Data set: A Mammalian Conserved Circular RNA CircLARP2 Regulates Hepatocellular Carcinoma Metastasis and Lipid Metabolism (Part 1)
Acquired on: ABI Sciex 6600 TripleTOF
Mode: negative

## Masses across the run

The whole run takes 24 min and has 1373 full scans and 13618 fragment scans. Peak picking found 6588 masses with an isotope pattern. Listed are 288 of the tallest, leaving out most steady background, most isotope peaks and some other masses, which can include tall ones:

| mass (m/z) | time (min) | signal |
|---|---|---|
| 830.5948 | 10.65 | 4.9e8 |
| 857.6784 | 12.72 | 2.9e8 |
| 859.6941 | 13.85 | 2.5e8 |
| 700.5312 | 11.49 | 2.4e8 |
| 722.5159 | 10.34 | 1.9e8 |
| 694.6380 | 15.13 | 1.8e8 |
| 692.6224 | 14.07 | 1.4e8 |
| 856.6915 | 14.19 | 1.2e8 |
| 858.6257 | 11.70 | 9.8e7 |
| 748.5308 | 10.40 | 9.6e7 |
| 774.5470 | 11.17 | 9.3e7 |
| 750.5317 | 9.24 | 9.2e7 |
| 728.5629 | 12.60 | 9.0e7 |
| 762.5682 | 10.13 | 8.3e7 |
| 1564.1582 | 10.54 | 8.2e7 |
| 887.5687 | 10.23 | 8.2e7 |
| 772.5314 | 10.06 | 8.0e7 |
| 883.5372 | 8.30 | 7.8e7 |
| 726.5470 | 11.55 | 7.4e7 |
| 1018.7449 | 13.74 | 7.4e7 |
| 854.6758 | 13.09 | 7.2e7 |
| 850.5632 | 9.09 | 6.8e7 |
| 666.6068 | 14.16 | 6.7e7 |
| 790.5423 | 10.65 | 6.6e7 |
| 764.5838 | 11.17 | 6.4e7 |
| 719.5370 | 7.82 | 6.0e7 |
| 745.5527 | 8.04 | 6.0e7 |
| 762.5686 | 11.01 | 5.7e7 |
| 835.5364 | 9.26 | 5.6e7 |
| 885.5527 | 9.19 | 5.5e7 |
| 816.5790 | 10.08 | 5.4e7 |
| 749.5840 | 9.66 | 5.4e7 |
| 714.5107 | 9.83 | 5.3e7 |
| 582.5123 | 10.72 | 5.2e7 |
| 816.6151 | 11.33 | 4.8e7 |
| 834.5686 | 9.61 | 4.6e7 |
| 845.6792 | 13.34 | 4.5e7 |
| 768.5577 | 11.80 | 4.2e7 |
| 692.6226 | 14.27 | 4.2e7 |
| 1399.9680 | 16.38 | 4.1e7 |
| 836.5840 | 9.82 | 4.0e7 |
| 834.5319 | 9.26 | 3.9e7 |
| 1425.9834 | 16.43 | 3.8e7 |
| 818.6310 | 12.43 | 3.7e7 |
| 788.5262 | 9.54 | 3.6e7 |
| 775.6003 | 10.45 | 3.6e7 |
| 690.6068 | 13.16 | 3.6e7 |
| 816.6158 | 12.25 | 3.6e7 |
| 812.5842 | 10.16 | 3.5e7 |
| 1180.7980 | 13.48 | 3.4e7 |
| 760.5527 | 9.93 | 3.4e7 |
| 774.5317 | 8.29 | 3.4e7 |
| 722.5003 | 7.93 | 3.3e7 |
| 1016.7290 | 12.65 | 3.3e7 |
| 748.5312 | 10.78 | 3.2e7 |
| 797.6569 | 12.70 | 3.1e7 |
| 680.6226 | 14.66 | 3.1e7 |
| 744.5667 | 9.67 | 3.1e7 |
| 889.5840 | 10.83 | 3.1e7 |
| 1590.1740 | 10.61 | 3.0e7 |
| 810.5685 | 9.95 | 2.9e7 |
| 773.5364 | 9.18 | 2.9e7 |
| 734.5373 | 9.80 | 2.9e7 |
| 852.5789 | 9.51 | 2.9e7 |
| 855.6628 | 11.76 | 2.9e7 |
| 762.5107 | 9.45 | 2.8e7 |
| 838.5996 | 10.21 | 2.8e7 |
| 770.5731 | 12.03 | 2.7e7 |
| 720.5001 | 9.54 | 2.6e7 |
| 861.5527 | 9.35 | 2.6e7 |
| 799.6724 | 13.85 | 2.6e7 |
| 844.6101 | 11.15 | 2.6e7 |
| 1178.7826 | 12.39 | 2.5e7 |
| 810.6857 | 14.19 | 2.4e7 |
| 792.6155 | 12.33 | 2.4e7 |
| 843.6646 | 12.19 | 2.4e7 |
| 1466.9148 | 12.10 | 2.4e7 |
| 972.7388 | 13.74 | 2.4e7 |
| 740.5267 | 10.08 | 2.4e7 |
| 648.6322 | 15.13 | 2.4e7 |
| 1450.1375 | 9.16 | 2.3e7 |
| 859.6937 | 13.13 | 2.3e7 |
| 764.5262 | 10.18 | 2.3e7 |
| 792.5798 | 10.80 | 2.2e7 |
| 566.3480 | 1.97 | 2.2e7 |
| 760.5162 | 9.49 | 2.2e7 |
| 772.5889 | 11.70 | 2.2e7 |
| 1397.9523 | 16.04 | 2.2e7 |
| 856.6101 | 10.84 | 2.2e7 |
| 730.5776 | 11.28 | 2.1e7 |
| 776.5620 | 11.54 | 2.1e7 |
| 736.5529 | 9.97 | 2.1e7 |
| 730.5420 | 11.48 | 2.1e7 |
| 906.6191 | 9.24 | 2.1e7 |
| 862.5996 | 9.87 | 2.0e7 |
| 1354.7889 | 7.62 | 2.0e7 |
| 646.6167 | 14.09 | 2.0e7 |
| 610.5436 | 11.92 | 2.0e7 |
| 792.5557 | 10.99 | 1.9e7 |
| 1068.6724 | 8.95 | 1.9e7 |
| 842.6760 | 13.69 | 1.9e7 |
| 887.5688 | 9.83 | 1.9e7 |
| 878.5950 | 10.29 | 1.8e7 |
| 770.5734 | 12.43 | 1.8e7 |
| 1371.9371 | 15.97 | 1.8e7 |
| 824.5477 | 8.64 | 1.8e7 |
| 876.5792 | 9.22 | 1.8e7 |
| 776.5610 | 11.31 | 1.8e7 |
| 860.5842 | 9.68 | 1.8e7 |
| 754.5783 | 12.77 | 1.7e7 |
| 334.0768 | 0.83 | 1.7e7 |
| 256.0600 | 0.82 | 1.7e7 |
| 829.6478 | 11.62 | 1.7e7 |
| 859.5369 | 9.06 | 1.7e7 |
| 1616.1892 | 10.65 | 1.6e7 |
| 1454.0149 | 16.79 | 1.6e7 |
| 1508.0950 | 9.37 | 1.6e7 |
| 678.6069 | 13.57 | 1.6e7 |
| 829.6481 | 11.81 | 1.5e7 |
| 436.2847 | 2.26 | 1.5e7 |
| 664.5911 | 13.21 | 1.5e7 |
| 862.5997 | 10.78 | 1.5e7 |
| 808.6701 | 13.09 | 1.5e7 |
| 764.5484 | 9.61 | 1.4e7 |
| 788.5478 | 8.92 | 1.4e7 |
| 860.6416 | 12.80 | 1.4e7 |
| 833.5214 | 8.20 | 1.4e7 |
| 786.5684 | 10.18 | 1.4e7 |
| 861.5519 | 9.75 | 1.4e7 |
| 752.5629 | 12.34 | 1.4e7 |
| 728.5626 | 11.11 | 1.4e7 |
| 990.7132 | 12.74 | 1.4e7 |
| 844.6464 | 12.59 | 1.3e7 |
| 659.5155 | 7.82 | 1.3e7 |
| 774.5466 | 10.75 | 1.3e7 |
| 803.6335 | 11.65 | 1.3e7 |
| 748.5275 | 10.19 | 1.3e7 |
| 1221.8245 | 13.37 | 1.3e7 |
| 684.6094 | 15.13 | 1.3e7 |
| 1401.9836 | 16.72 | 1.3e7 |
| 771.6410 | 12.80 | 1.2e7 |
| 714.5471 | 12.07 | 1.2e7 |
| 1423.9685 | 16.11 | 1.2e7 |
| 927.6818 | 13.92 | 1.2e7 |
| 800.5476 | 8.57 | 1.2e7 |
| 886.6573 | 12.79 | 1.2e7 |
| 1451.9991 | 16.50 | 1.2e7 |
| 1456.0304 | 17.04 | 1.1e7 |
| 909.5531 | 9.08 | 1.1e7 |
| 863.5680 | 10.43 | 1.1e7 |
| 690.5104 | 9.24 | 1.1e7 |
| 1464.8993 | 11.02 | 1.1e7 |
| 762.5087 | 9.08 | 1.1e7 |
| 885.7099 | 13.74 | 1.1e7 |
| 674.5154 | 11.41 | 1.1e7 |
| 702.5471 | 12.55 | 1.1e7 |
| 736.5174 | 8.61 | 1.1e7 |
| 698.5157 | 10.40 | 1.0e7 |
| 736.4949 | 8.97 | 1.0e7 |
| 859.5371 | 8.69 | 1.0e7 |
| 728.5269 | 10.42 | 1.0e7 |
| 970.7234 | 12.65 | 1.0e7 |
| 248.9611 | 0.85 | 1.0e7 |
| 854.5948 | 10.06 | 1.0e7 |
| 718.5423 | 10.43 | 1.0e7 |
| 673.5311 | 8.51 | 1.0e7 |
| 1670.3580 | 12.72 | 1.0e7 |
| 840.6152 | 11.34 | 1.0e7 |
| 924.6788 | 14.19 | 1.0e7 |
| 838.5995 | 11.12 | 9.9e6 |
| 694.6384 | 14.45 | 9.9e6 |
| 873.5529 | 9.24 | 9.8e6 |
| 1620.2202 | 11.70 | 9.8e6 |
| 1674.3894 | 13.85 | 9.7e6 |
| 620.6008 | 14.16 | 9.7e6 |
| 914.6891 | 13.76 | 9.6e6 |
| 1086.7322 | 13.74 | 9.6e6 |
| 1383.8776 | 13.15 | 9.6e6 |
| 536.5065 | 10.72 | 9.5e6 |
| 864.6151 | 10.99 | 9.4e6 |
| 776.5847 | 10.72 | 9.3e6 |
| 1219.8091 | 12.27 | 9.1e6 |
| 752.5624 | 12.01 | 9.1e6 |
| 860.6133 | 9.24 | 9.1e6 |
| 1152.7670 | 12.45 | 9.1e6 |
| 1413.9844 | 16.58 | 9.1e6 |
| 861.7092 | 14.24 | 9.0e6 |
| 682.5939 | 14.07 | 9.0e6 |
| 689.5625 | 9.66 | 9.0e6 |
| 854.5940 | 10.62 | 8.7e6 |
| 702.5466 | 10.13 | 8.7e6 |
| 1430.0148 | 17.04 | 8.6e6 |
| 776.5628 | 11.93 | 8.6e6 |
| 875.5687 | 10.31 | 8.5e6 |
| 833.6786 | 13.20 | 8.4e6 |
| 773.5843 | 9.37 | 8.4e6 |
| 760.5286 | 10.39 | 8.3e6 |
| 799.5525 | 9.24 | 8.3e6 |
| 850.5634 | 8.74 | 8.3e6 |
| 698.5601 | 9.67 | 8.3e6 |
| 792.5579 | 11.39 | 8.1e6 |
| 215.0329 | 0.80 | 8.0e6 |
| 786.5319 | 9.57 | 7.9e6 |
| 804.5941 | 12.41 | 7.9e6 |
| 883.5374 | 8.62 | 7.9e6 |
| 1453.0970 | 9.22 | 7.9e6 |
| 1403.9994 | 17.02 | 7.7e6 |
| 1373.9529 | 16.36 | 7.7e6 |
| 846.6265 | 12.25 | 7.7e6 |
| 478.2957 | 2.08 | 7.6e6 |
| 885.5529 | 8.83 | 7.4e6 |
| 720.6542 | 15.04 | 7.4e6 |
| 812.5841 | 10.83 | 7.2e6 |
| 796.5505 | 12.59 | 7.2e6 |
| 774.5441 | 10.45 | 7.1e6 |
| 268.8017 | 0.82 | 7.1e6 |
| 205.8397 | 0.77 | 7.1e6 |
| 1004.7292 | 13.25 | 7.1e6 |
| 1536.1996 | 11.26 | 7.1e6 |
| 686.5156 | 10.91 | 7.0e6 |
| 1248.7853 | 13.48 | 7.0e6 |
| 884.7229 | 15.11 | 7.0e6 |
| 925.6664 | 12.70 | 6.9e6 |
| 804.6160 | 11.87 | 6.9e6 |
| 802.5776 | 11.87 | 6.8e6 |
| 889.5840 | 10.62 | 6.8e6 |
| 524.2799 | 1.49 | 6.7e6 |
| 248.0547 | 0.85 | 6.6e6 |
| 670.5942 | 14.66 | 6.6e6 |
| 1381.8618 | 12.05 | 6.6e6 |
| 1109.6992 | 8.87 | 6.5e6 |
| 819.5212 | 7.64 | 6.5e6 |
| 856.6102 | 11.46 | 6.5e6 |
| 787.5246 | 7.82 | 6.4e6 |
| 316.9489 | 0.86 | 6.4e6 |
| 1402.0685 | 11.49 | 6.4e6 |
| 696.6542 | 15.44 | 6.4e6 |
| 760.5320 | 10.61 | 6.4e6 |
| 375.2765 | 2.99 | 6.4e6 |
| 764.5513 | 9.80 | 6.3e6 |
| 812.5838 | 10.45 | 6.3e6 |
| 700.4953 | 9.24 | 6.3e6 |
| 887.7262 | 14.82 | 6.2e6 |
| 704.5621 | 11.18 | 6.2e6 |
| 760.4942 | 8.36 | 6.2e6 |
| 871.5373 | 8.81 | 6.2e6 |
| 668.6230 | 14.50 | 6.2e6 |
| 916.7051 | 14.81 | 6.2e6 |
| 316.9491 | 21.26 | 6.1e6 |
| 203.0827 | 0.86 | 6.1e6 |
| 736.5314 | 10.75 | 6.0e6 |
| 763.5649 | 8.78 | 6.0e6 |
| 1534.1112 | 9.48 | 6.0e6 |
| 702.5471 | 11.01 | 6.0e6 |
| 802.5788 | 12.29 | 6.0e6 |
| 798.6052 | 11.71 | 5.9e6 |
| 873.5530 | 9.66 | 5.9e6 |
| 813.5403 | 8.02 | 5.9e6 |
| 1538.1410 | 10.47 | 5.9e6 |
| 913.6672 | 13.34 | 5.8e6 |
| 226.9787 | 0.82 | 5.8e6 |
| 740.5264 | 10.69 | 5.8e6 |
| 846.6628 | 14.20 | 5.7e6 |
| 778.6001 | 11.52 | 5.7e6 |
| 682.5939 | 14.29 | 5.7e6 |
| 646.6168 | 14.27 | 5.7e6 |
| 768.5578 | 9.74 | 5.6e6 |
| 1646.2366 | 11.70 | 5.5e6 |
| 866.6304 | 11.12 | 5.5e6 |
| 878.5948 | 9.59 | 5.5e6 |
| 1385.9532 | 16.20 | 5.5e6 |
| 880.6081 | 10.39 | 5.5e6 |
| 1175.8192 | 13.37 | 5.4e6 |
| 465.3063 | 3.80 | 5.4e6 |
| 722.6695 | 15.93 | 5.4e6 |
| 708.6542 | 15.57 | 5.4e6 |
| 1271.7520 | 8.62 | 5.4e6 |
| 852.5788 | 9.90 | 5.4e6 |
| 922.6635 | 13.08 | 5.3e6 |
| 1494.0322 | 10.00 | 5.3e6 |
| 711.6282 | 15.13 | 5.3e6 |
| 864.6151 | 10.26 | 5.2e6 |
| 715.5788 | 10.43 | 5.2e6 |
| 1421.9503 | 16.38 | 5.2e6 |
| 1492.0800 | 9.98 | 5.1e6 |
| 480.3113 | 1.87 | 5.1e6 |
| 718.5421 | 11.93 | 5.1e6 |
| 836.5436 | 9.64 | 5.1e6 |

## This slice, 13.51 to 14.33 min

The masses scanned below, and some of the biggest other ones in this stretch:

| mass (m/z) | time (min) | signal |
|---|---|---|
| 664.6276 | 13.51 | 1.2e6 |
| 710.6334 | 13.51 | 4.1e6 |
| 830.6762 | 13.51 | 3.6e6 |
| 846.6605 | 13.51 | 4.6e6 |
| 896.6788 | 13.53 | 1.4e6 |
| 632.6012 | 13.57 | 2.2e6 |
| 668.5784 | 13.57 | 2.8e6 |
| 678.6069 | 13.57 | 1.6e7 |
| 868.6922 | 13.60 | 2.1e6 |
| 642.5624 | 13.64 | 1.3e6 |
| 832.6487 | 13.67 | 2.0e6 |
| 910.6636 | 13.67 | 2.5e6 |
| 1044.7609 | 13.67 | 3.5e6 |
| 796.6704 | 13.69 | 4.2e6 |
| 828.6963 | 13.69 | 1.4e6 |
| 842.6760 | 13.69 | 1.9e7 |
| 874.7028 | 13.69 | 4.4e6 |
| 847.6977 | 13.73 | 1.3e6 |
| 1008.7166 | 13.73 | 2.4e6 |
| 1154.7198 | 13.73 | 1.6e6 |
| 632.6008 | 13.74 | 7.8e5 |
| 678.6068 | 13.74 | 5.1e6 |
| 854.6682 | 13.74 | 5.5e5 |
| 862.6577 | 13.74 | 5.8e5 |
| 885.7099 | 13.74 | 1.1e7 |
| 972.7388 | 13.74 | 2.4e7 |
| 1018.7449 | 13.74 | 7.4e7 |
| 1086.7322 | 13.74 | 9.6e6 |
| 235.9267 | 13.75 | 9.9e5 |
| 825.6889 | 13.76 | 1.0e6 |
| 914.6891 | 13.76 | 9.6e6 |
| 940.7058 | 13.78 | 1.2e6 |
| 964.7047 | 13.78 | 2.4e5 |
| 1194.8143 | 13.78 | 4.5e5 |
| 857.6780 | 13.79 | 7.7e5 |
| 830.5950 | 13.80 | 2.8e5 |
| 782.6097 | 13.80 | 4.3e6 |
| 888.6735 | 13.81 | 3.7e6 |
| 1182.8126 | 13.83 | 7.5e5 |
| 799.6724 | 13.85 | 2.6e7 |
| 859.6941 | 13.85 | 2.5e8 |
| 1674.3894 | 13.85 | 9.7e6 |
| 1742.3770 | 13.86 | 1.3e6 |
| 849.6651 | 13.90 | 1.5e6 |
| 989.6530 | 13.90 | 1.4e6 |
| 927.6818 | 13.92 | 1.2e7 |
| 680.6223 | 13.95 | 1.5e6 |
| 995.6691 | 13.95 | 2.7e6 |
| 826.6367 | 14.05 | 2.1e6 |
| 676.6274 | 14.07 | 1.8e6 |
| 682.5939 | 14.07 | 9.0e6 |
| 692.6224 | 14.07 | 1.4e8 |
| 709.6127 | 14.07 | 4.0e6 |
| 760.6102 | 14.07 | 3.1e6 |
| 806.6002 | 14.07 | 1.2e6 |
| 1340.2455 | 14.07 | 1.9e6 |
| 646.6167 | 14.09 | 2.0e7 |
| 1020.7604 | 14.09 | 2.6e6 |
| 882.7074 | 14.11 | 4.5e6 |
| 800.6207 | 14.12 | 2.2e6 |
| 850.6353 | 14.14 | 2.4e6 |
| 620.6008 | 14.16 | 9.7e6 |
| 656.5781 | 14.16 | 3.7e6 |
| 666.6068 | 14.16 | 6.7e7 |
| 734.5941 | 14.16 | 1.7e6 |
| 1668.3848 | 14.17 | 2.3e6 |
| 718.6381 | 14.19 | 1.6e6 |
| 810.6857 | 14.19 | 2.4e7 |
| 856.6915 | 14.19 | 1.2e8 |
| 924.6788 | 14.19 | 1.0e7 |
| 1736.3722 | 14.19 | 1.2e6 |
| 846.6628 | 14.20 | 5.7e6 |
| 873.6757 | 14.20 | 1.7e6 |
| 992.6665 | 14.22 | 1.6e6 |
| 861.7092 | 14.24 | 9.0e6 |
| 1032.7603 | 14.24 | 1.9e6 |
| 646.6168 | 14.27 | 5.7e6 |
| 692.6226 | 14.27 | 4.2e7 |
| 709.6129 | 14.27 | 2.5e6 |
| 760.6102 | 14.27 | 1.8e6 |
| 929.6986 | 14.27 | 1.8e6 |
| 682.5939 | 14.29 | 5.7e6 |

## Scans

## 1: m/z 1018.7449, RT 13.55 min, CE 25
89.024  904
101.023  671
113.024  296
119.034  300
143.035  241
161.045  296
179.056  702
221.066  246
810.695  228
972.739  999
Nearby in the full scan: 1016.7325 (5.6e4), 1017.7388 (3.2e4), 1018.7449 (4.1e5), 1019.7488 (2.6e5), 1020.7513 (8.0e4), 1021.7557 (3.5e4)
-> The ion is C55H104NO15-.

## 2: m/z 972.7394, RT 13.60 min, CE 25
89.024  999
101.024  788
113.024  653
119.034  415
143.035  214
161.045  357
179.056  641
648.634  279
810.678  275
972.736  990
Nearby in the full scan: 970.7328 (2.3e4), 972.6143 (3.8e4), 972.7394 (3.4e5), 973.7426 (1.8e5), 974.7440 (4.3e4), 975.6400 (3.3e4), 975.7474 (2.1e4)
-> Appears at about the same time as scan 1, and the two masses fit one molecule, C54H103NO13, as [M+HCOO]- there and [M-H]- here. That would make the ion C54H102NO13-.

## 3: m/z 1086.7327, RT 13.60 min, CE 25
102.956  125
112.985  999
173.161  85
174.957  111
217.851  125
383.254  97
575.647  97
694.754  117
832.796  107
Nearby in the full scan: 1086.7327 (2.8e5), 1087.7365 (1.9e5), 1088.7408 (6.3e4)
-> Comes out with scan 1, and together they fit one molecule, C54H103NO13, as [M+HCOO]- there and [M+HCOO+HCOONa]- here. The ion is then C56H105NNaO17-.

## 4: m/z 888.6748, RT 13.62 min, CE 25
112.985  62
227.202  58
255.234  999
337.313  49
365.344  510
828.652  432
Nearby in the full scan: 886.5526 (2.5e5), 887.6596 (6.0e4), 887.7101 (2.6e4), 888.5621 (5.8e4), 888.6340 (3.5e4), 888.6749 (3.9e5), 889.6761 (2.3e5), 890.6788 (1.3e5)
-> Level 3: PC 16:0_24:1 | C48H94NO8P | [M+HCOO]-.
Peak assignments:
- m/z 227.202 C14H27O2-
- m/z 255.234 C16H31O2-
- m/z 365.344 C24H45O2-
- m/z 828.652 C47H91NO8P- (C2H4O2 lost)

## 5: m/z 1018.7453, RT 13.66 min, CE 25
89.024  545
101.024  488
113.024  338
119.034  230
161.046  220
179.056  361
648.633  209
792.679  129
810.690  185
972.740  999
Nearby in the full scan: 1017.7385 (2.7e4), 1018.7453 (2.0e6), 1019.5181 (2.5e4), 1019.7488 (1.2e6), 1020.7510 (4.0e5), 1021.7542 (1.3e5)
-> The ion is C55H104NO15-.

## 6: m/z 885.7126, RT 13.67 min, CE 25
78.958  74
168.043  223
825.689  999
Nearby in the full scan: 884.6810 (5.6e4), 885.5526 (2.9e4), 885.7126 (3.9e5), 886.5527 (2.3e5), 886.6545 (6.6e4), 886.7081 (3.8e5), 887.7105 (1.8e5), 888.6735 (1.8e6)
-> Lipid: SM 44:2;O2 (C49H97N2O6P, [M+HCOO]-).
Peak assignments:
- m/z 168.043 C4H11NO4P-
- m/z 825.689 C48H94N2O6P- (C2H4O2 lost)

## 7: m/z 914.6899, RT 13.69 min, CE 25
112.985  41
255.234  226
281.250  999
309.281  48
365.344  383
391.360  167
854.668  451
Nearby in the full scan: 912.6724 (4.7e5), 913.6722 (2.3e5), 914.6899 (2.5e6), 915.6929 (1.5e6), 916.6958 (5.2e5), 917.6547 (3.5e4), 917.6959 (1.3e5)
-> phosphatidylcholine; PC 42:2; C50H96NO8P; [M+HCOO]-.
Peak assignments:
- m/z 255.234 C16H31O2-
- m/z 281.250 C18H33O2-
- m/z 309.281 C20H37O2-
- m/z 365.344 C24H45O2-
- m/z 391.360 C26H47O2-
- m/z 854.668 C49H93NO8P- (C2H4O2 lost)

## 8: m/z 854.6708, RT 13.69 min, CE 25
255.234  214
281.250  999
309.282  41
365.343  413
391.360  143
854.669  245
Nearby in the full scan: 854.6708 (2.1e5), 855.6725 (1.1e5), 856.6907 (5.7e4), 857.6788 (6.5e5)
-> Appears at about the same time as scan 7, which has this ion among its fragments, so it may be a piece broken off in the ion source. Without that clue: The ion is C49H93NO8P-. Confidence 0.99.
Peak assignments:
- m/z 255.234 C16H31O2-
- m/z 281.250 C18H33O2-
- m/z 365.343 C24H45O2-
- m/z 391.360 C26H47O2-
- m/z 854.669 C49H93NO8P- (precursor)

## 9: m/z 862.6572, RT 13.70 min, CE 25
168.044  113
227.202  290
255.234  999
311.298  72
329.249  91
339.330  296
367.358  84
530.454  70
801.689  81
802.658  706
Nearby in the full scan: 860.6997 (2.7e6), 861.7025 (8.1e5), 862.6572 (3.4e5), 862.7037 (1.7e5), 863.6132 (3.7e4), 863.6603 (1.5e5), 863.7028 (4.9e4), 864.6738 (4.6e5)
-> Ion formula probably C47H93NO10P-. Confidence 0.77.
Peak assignments:
- m/z 168.044 C4H11NO4P-
- m/z 227.202 C14H27O2-
- m/z 255.234 C16H31O2-
- m/z 329.249 C22H33O2-

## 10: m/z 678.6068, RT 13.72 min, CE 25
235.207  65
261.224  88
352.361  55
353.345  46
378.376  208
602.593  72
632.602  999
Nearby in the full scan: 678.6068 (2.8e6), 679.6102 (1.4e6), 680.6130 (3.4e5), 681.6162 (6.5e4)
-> The ion is C42H80NO5-. Confidence 1.00.
Peak assignments:
- m/z 235.207 C16H27O-
- m/z 261.224 C18H29O-
- m/z 378.376 C25H48NO-
- m/z 632.602 C41H78NO3- (CH2O2 lost)

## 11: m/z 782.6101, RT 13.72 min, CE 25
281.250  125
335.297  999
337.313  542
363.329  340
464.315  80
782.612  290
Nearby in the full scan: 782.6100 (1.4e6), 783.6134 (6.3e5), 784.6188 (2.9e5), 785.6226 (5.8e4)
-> Tentatively the lipid PE O-40:3 (C45H86NO7P, [M-H]-). Confidence 0.50.
Peak assignments:
- m/z 281.250 C18H33O2-
- m/z 335.297 C22H39O2-
- m/z 337.313 C22H41O2-
- m/z 363.329 C24H43O2-
- m/z 782.612 C45H85NO7P- (precursor)

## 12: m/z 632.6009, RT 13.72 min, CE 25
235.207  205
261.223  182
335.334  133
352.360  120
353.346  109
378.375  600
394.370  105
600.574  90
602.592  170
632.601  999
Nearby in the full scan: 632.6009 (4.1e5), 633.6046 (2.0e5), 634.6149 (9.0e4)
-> Comes out with scan 10, whose fragments include this mass, so it may be a piece broken off in the ion source. From this scan alone: The ion is C41H78NO3-. Confidence 1.00.
Peak assignments:
- m/z 235.207 C16H27O-
- m/z 261.223 C18H29O-
- m/z 352.360 C23H46NO-
- m/z 378.375 C25H48NO-
- m/z 394.370 C25H48NO2-
- m/z 600.574 C40H74NO2- (CH4O lost)
- m/z 632.601 C41H78NO3- (precursor)

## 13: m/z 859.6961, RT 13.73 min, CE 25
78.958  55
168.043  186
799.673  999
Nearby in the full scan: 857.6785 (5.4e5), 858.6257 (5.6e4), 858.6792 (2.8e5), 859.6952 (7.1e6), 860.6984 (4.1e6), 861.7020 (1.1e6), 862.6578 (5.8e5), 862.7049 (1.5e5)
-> C48H96N2O8P-; most likely C47H95N2O6P as [M+HCOO]-. No structure assigned. Confidence 0.90.
Peak assignments:
- m/z 168.043 C4H11NO4P-
- m/z 799.673 C46H92N2O6P- (C2H4O2 lost)

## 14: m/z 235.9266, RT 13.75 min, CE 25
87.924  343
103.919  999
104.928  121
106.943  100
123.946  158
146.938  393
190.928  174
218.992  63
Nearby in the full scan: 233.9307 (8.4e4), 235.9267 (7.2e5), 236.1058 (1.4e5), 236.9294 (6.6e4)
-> Likely inorganic or metal-containing ion. Confidence 0.80.

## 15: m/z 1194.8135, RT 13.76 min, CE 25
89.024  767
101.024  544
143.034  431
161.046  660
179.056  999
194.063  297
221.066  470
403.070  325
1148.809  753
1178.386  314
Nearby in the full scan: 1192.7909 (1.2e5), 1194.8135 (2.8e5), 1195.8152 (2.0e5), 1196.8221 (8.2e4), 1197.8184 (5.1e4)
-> The ion is C62H116NO20-. Confidence 0.97.
Peak assignments:
- m/z 161.046 C6H9O5-
- m/z 179.056 C6H11O6-
- m/z 221.066 C8H13O7-
- m/z 403.070 C22H13NO7-•
- m/z 1148.809 C61H114NO18- (CH2O2 lost)

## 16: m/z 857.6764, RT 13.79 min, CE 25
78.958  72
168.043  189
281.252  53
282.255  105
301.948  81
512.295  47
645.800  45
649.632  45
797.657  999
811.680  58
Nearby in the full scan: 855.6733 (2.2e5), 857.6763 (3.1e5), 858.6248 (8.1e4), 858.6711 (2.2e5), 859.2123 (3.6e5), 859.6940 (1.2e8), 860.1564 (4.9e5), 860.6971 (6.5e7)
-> sphingomyelin; SM 42:2;O2; C47H93N2O6P; [M+HCOO]-. Sum composition; the individual chains are not resolved.
Peak assignments:
- m/z 168.043 C4H11NO4P-
- m/z 649.632 C46H81O-
- m/z 797.657 C46H90N2O6P- (C2H4O2 lost)

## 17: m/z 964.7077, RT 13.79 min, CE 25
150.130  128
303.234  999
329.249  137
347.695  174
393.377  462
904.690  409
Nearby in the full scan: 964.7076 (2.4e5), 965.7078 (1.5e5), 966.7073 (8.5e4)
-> C55H99NO10P-; most likely C54H98NO8P as [M+HCOO]-. No structure assigned. Confidence 0.96.
Peak assignments:
- m/z 150.130 C10H16N-
- m/z 303.234 C20H31O2-
- m/z 329.249 C22H33O2-

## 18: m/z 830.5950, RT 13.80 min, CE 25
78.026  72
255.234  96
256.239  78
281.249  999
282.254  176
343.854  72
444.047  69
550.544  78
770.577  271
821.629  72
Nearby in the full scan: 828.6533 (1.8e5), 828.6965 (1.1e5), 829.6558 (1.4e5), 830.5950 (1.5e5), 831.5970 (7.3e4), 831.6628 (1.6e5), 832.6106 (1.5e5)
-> Level 3: PC 18:1_18:1 | C44H84NO8P | [M+HCOO]-. Chain lengths come from the fragments; sn-positions and double-bond positions are open.
Peak assignments:
- m/z 255.234 C16H31O2-
- m/z 281.249 C18H33O2-

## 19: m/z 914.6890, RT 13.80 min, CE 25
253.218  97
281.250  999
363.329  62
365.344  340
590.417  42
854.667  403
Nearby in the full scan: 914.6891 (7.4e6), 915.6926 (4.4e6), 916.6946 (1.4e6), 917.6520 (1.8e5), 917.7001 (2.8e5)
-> Fragments are those of a phosphatidylcholine. Mass fits PC 18:1_24:1, C50H96NO8P, as [M+HCOO]-.
Peak assignments:
- m/z 253.218 C16H29O2-
- m/z 281.250 C18H33O2-
- m/z 365.344 C24H45O2-
- m/z 854.667 C49H93NO8P- (C2H4O2 lost)

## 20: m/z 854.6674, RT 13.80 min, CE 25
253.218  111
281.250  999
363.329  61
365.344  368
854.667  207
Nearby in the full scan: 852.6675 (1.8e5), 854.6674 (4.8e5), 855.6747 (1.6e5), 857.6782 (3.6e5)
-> Appears at about the same time as scan 7, which has this ion among its fragments, so it may be a piece broken off in the ion source. From this scan alone: The ion is C49H93NO8P-. Confidence 0.99.
Peak assignments:
- m/z 253.218 C16H29O2-
- m/z 281.250 C18H33O2-
- m/z 363.329 C24H43O2-
- m/z 365.344 C24H45O2-
- m/z 854.667 C49H93NO8P- (precursor)

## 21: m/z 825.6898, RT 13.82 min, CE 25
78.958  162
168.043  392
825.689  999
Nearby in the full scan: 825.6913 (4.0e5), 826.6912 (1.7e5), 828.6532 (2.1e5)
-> Comes out with scan 6, which has this ion among its fragments, so it may be a piece formed before the scan. From this scan alone: C48H94N2O6P-; most likely C48H95N2O6P as [M-H]-. No structure assigned. This scan alone may not settle the call. Confidence 0.86.
Peak assignments:
- m/z 168.043 C4H11NO4P-
- m/z 825.689 C48H94N2O6P- (precursor)

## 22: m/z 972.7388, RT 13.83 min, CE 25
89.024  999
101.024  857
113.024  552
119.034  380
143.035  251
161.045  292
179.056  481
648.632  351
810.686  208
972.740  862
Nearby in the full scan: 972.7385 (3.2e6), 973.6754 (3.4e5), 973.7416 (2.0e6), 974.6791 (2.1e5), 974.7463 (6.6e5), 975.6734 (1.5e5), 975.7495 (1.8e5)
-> This mass peaks at the same time as that of scan 1, and together they fit one molecule, C54H103NO13, as [M+HCOO]- there and [M-H]- here. The ion is then C54H102NO13-.

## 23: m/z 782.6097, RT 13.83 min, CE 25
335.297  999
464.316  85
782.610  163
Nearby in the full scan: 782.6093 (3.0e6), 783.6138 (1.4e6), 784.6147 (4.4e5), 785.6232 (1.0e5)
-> C45H85NO7P-; most likely C45H86NO7P as [M-H]-. No structure assigned. Confidence 0.99.
Peak assignments:
- m/z 335.297 C22H39O2-
- m/z 464.316 C23H47NO6P-
- m/z 782.610 C45H85NO7P- (precursor)

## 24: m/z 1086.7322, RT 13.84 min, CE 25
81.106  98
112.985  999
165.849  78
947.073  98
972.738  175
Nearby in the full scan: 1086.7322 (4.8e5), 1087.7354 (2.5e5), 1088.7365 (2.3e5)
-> This mass peaks at the same time as that of scan 1, and the two masses fit one molecule, C54H103NO13, as [M+HCOO]- there and [M+HCOO+HCOONa]- here. So this ion is probably C56H105NNaO17-.

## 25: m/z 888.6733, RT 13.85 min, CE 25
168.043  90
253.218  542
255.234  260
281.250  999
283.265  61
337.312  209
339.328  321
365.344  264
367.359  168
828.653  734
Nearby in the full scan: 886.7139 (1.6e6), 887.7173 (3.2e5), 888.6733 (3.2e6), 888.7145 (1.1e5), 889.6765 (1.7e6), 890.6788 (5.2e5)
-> Level 3: PC 40:1 | C48H94NO8P | [M+HCOO]-. Sum composition; the individual chains are not resolved.
Peak assignments:
- m/z 168.043 C4H11NO4P-
- m/z 253.218 C16H29O2-
- m/z 255.234 C16H31O2-
- m/z 281.250 C18H33O2-
- m/z 283.265 C18H35O2-
- m/z 337.312 C22H41O2-
- m/z 339.328 C22H43O2-
- m/z 365.344 C24H45O2-
- m/z 367.359 C24H47O2-
- m/z 828.653 C47H91NO8P- (C2H4O2 lost)

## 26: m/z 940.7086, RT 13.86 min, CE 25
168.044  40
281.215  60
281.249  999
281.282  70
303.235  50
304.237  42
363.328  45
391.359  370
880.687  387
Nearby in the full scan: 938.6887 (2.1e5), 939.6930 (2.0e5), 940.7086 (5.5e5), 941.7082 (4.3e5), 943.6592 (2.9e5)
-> C53H99NO10P-; most likely C52H98NO8P as [M+HCOO]-. No structure assigned. Confidence 0.91.
Peak assignments:
- m/z 168.044 C4H11NO4P-
- m/z 281.249 C18H33O2-
- m/z 363.328 C24H43O2-
- m/z 391.359 C26H47O2-

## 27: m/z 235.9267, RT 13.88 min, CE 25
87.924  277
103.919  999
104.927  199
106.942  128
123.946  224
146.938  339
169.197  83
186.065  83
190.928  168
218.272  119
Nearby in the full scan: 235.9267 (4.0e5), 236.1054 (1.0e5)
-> Likely inorganic or metal-containing ion. Confidence 0.80.

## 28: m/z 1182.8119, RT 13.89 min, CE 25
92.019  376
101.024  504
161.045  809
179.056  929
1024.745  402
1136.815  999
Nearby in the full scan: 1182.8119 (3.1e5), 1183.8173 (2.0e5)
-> The ion is C61H116NO20-. This scan alone may not settle the call.

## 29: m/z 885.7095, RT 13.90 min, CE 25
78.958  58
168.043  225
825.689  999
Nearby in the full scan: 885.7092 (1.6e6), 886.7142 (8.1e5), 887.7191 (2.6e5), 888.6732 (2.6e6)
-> SM 44:2;O2, C49H97N2O6P, [M+HCOO]-; sphingomyelin by its class-specific fragments. Only the total of carbons and double bonds is known.
Peak assignments:
- m/z 168.043 C4H11NO4P-
- m/z 825.689 C48H94N2O6P- (C2H4O2 lost)

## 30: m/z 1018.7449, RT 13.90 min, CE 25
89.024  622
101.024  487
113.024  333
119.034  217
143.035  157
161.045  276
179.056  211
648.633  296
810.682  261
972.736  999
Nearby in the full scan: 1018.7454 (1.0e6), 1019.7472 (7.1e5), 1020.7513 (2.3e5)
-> The ion is C55H104NO15-.

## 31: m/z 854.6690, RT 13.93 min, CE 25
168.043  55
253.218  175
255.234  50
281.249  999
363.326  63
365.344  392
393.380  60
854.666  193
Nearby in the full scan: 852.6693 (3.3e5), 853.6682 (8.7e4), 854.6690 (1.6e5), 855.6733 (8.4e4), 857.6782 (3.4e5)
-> This mass peaks at the same time as that of scan 7, which has this ion among its fragments, so it may be a piece formed before the scan. From this scan alone: C49H93NO8P-; most likely C49H94NO8P as [M-H]-. No structure assigned. Confidence 0.97. Class: Glycerophospholipids.
Ranked candidates for C49H94NO8P [M-H]-:
- CCCCCCCCC=CCCCCCCCCCCCCCC(=O)OCC(COP(=O)(O)OCCN(C)C)OC(=O)CCCCCCCC=CCCCCCCCC 8%
- CCCCCCC=CCCCCCCCCCC(=O)OCC(COP(=O)(O)OCCN(C)C)OC(=O)CCCCCCCCCCCCCC=CCCCCCCCC 7%
- not listed 85%
Peak assignments:
- m/z 168.043 C4H11NO4P-
- m/z 253.218 C16H29O2-
- m/z 255.234 C16H31O2-
- m/z 281.249 C18H33O2-
- m/z 365.344 C24H45O2-
- m/z 854.666 C49H93NO8P- (precursor)

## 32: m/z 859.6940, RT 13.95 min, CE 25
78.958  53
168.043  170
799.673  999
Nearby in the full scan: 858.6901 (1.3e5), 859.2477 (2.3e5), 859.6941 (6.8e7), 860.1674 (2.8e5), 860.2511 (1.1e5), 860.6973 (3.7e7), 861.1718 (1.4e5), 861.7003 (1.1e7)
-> C48H96N2O8P-; most likely C47H95N2O6P as [M+HCOO]-. No structure assigned. Confidence 0.90.
Peak assignments:
- m/z 168.043 C4H11NO4P-
- m/z 799.673 C46H92N2O6P- (C2H4O2 lost)

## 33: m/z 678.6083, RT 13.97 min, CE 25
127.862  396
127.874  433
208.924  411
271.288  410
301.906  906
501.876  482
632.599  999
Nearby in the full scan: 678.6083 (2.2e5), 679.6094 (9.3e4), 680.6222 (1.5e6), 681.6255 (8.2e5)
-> Likely inorganic or metal-containing ion. Confidence 0.65.

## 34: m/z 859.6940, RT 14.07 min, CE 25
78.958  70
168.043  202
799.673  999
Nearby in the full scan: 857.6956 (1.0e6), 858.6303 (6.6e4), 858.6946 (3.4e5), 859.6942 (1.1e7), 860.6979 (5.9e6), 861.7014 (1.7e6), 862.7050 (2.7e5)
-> C48H96N2O8P-; most likely C47H95N2O6P as [M+HCOO]-. No structure assigned. Confidence 0.90.
Peak assignments:
- m/z 168.043 C4H11NO4P-
- m/z 799.673 C46H92N2O6P- (C2H4O2 lost)

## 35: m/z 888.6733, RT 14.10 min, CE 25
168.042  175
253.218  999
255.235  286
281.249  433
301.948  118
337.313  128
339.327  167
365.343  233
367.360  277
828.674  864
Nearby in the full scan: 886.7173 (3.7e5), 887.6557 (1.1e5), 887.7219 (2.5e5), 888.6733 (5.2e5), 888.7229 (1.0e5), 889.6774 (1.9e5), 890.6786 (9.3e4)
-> C49H95NO10P-; most likely C48H94NO8P as [M+HCOO]-. No structure assigned. Confidence 0.90.
Peak assignments:
- m/z 168.042 C8H8O4-•
- m/z 253.218 C16H29O2-
- m/z 281.249 C18H33O2-
- m/z 337.313 C22H41O2-
- m/z 365.343 C24H45O2-
- m/z 367.360 C24H47O2-

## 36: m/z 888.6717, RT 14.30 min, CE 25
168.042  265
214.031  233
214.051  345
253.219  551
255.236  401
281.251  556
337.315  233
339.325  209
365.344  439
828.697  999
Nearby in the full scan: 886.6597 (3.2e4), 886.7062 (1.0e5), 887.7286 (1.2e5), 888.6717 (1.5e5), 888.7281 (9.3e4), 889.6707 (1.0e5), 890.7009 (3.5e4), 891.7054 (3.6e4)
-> The ion is C49H95NO10P-.

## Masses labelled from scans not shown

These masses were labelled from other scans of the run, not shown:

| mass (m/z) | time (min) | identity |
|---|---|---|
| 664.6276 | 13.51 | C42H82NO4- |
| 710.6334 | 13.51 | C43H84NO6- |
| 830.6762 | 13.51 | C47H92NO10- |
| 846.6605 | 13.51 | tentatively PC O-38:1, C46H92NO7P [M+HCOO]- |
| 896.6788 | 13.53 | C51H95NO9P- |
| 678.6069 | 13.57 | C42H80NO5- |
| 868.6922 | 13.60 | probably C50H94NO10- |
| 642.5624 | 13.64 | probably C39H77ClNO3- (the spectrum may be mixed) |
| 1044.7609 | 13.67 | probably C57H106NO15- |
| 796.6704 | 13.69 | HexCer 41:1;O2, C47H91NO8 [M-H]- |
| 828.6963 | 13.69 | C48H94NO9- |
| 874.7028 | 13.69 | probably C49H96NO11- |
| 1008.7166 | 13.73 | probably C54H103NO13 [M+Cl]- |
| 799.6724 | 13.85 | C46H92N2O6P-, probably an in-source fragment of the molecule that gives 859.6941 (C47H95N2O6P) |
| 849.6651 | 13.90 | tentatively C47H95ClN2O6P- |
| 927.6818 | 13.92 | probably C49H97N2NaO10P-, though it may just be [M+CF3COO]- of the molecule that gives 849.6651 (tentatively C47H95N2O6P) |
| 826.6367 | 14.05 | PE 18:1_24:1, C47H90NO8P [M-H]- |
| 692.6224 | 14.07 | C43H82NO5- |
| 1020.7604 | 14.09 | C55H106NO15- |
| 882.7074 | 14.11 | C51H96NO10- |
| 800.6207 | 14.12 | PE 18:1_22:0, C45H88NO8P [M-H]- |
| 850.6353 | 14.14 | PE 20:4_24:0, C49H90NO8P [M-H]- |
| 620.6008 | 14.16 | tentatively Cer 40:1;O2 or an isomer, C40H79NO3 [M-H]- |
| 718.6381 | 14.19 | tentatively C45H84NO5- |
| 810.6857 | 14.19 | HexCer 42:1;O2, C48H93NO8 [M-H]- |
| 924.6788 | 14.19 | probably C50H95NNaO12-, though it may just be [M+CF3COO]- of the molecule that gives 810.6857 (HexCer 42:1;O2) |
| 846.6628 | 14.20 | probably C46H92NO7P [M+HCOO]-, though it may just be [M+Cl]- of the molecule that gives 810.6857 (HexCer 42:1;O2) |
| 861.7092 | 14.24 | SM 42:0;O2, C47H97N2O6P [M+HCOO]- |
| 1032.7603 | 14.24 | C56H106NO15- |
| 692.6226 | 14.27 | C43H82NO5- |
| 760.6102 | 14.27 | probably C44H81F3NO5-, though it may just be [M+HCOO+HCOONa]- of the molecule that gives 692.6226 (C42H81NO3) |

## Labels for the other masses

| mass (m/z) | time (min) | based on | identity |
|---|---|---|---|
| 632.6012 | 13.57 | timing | probably [M-H]- of the molecule that gives 678.6069 (C41H79NO3) |
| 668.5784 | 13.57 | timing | probably [M+Cl]- of the molecule that gives 678.6069 (C41H79NO3) |
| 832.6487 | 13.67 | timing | probably [M+Cl]- of the molecule that gives 796.6704 (HexCer 41:1;O2) |
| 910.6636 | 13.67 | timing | probably [M+CF3COO]- of the molecule that gives 796.6704 (HexCer 41:1;O2) |
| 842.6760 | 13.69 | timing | probably [M+HCOO]- of the molecule that gives 796.6704 (HexCer 41:1;O2) |
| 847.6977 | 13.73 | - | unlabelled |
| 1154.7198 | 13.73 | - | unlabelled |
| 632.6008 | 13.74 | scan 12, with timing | C41H78NO3-, probably an in-source fragment of the molecule that gives 678.6068 (C42H80NO5-) |
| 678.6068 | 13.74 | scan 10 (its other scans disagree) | C42H80NO5- |
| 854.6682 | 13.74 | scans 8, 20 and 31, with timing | C49H93NO8P-, probably an in-source fragment of the molecule that gives 914.6891 (PC 42:2) |
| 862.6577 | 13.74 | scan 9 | tentatively C47H93NO10P- |
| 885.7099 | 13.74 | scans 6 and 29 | SM 44:2;O2, C49H97N2O6P [M+HCOO]- |
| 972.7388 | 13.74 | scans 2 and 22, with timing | probably [M-H]- of the molecule that gives 1008.7166 (C54H103NO13) |
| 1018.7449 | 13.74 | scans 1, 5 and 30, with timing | probably [M+HCOO]- of the molecule that gives 1008.7166 (C54H103NO13) |
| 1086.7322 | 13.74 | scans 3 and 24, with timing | tentatively C56H105NNaO17-, though it may just be [M+CF3COO]- of the molecule that gives 1008.7166 (C54H103NO13) |
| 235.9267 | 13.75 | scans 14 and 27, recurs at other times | probably an inorganic or metal-containing ion (perhaps background, or a peak's tail) |
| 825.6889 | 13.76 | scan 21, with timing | C48H94N2O6P-, probably an in-source fragment of the molecule that gives 885.7099 (SM 44:2;O2) |
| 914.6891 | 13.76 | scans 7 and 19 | PC 42:2, C50H96NO8P [M+HCOO]- |
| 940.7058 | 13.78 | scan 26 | probably C52H98NO8P [M+HCOO]- |
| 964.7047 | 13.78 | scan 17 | probably C54H98NO8P [M+HCOO]- |
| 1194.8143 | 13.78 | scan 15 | C62H116NO20- |
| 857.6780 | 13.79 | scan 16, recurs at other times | SM 42:2;O2, C47H93N2O6P [M+HCOO]- (perhaps background, or a peak's tail) |
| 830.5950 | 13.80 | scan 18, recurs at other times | PC 18:1_18:1, C44H84NO8P [M+HCOO]- (perhaps background, or a peak's tail) |
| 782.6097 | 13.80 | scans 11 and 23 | tentatively PE O-40:3, C45H86NO7P [M-H]- |
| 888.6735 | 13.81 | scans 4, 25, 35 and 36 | PC 16:0_24:1, C48H94NO8P [M+HCOO]- |
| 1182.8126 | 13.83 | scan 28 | probably C61H116NO20- |
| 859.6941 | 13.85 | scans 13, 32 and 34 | probably C47H95N2O6P [M+HCOO]- |
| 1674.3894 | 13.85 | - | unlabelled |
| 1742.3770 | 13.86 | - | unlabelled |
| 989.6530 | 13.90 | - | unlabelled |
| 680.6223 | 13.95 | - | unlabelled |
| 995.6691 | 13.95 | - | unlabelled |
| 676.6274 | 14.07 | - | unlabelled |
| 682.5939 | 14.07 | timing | probably [M+Cl]- of the molecule that gives 692.6224 (C42H81NO3) |
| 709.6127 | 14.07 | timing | probably [M+NO3]- of the molecule that gives 692.6224 (C42H81NO3) |
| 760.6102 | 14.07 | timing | probably [M+HCOO+HCOONa]- of the molecule that gives 692.6224 (C42H81NO3) |
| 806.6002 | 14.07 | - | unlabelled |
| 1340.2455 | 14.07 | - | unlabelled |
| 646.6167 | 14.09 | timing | probably [M-H]- of the molecule that gives 692.6224 (C42H81NO3) |
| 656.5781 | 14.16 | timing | probably [M+Cl]- of the molecule that gives 620.6008 (tentatively Cer 40:1;O2 or an isomer) |
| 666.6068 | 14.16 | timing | probably [M+HCOO]- of the molecule that gives 620.6008 (tentatively Cer 40:1;O2 or an isomer) |
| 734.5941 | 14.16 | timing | probably [M+CF3COO]- of the molecule that gives 620.6008 (tentatively Cer 40:1;O2 or an isomer) |
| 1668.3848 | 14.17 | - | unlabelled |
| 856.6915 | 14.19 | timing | probably [M+HCOO]- of the molecule that gives 810.6857 (HexCer 42:1;O2) |
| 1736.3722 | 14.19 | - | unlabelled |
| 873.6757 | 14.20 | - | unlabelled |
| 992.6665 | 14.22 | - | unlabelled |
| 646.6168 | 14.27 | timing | probably [M-H]- of the molecule that gives 692.6226 (C42H81NO3) |
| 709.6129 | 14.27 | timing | probably [M+NO3]- of the molecule that gives 692.6226 (C42H81NO3) |
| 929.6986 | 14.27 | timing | probably [M+HCOO+HCOONa]- of the molecule that gives 861.7092 (SM 42:0;O2) |
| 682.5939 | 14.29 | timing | probably [M+Cl]- of the molecule that gives 692.6226 (C42H81NO3) |

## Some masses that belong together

- At 13.57 min, 3 masses probably come from one molecule, C41H79NO3: 678.6069 [M+HCOO]-, 632.6012 [M-H]- and 668.5784 [M+Cl]-.
- At 13.69 min, 4 masses probably come from one molecule, HexCer 41:1;O2 (C47H91NO8): 796.6704 [M-H]-, 842.6760 [M+HCOO]-, 832.6487 [M+Cl]- and 910.6636 [M+CF3COO]-.
- At 13.73 min, 3 masses probably come from one molecule, C54H103NO13: 1008.7166 [M+Cl]-, 972.7388 [M-H]- and 1018.7449 [M+HCOO]-.
- At 13.74 min, 2 masses probably come from one molecule, SM 44:2;O2 (C49H97N2O6P): 885.7099 [M+HCOO]- and 825.6889 fragment.
- At 13.76 min, 2 masses probably come from one molecule, PC 42:2 (C50H96NO8P): 914.6891 [M+HCOO]- and 854.6682 fragment.
- At 13.85 min, 2 masses probably come from one molecule, C47H95N2O6P: 859.6941 [M+HCOO]- and 799.6724 fragment.
- At 14.07 min, 5 masses probably come from one molecule, C42H81NO3: 692.6224 [M+HCOO]-, 646.6167 [M-H]-, 682.5939 [M+Cl]-, 709.6127 [M+NO3]- and 760.6102 [M+HCOO+HCOONa]-.
- At 14.16 min, 4 masses probably come from one molecule, tentatively Cer 40:1;O2 or an isomer (C40H79NO3): 620.6008 [M-H]-, 666.6068 [M+HCOO]-, 656.5781 [M+Cl]- and 734.5941 [M+CF3COO]-.
- At 14.19 min, 2 masses probably come from one molecule, HexCer 42:1;O2 (C48H93NO8): 810.6857 [M-H]- and 856.6915 [M+HCOO]-.
- At 14.24 min, 2 masses probably come from one molecule, SM 42:0;O2 (C47H97N2O6P): 861.7092 [M+HCOO]- and 929.6986 [M+HCOO+HCOONa]-.
- At 14.27 min, 4 masses probably come from one molecule, C42H81NO3: 692.6226 [M+HCOO]-, 646.6168 [M-H]-, 682.5939 [M+Cl]- and 709.6129 [M+NO3]-.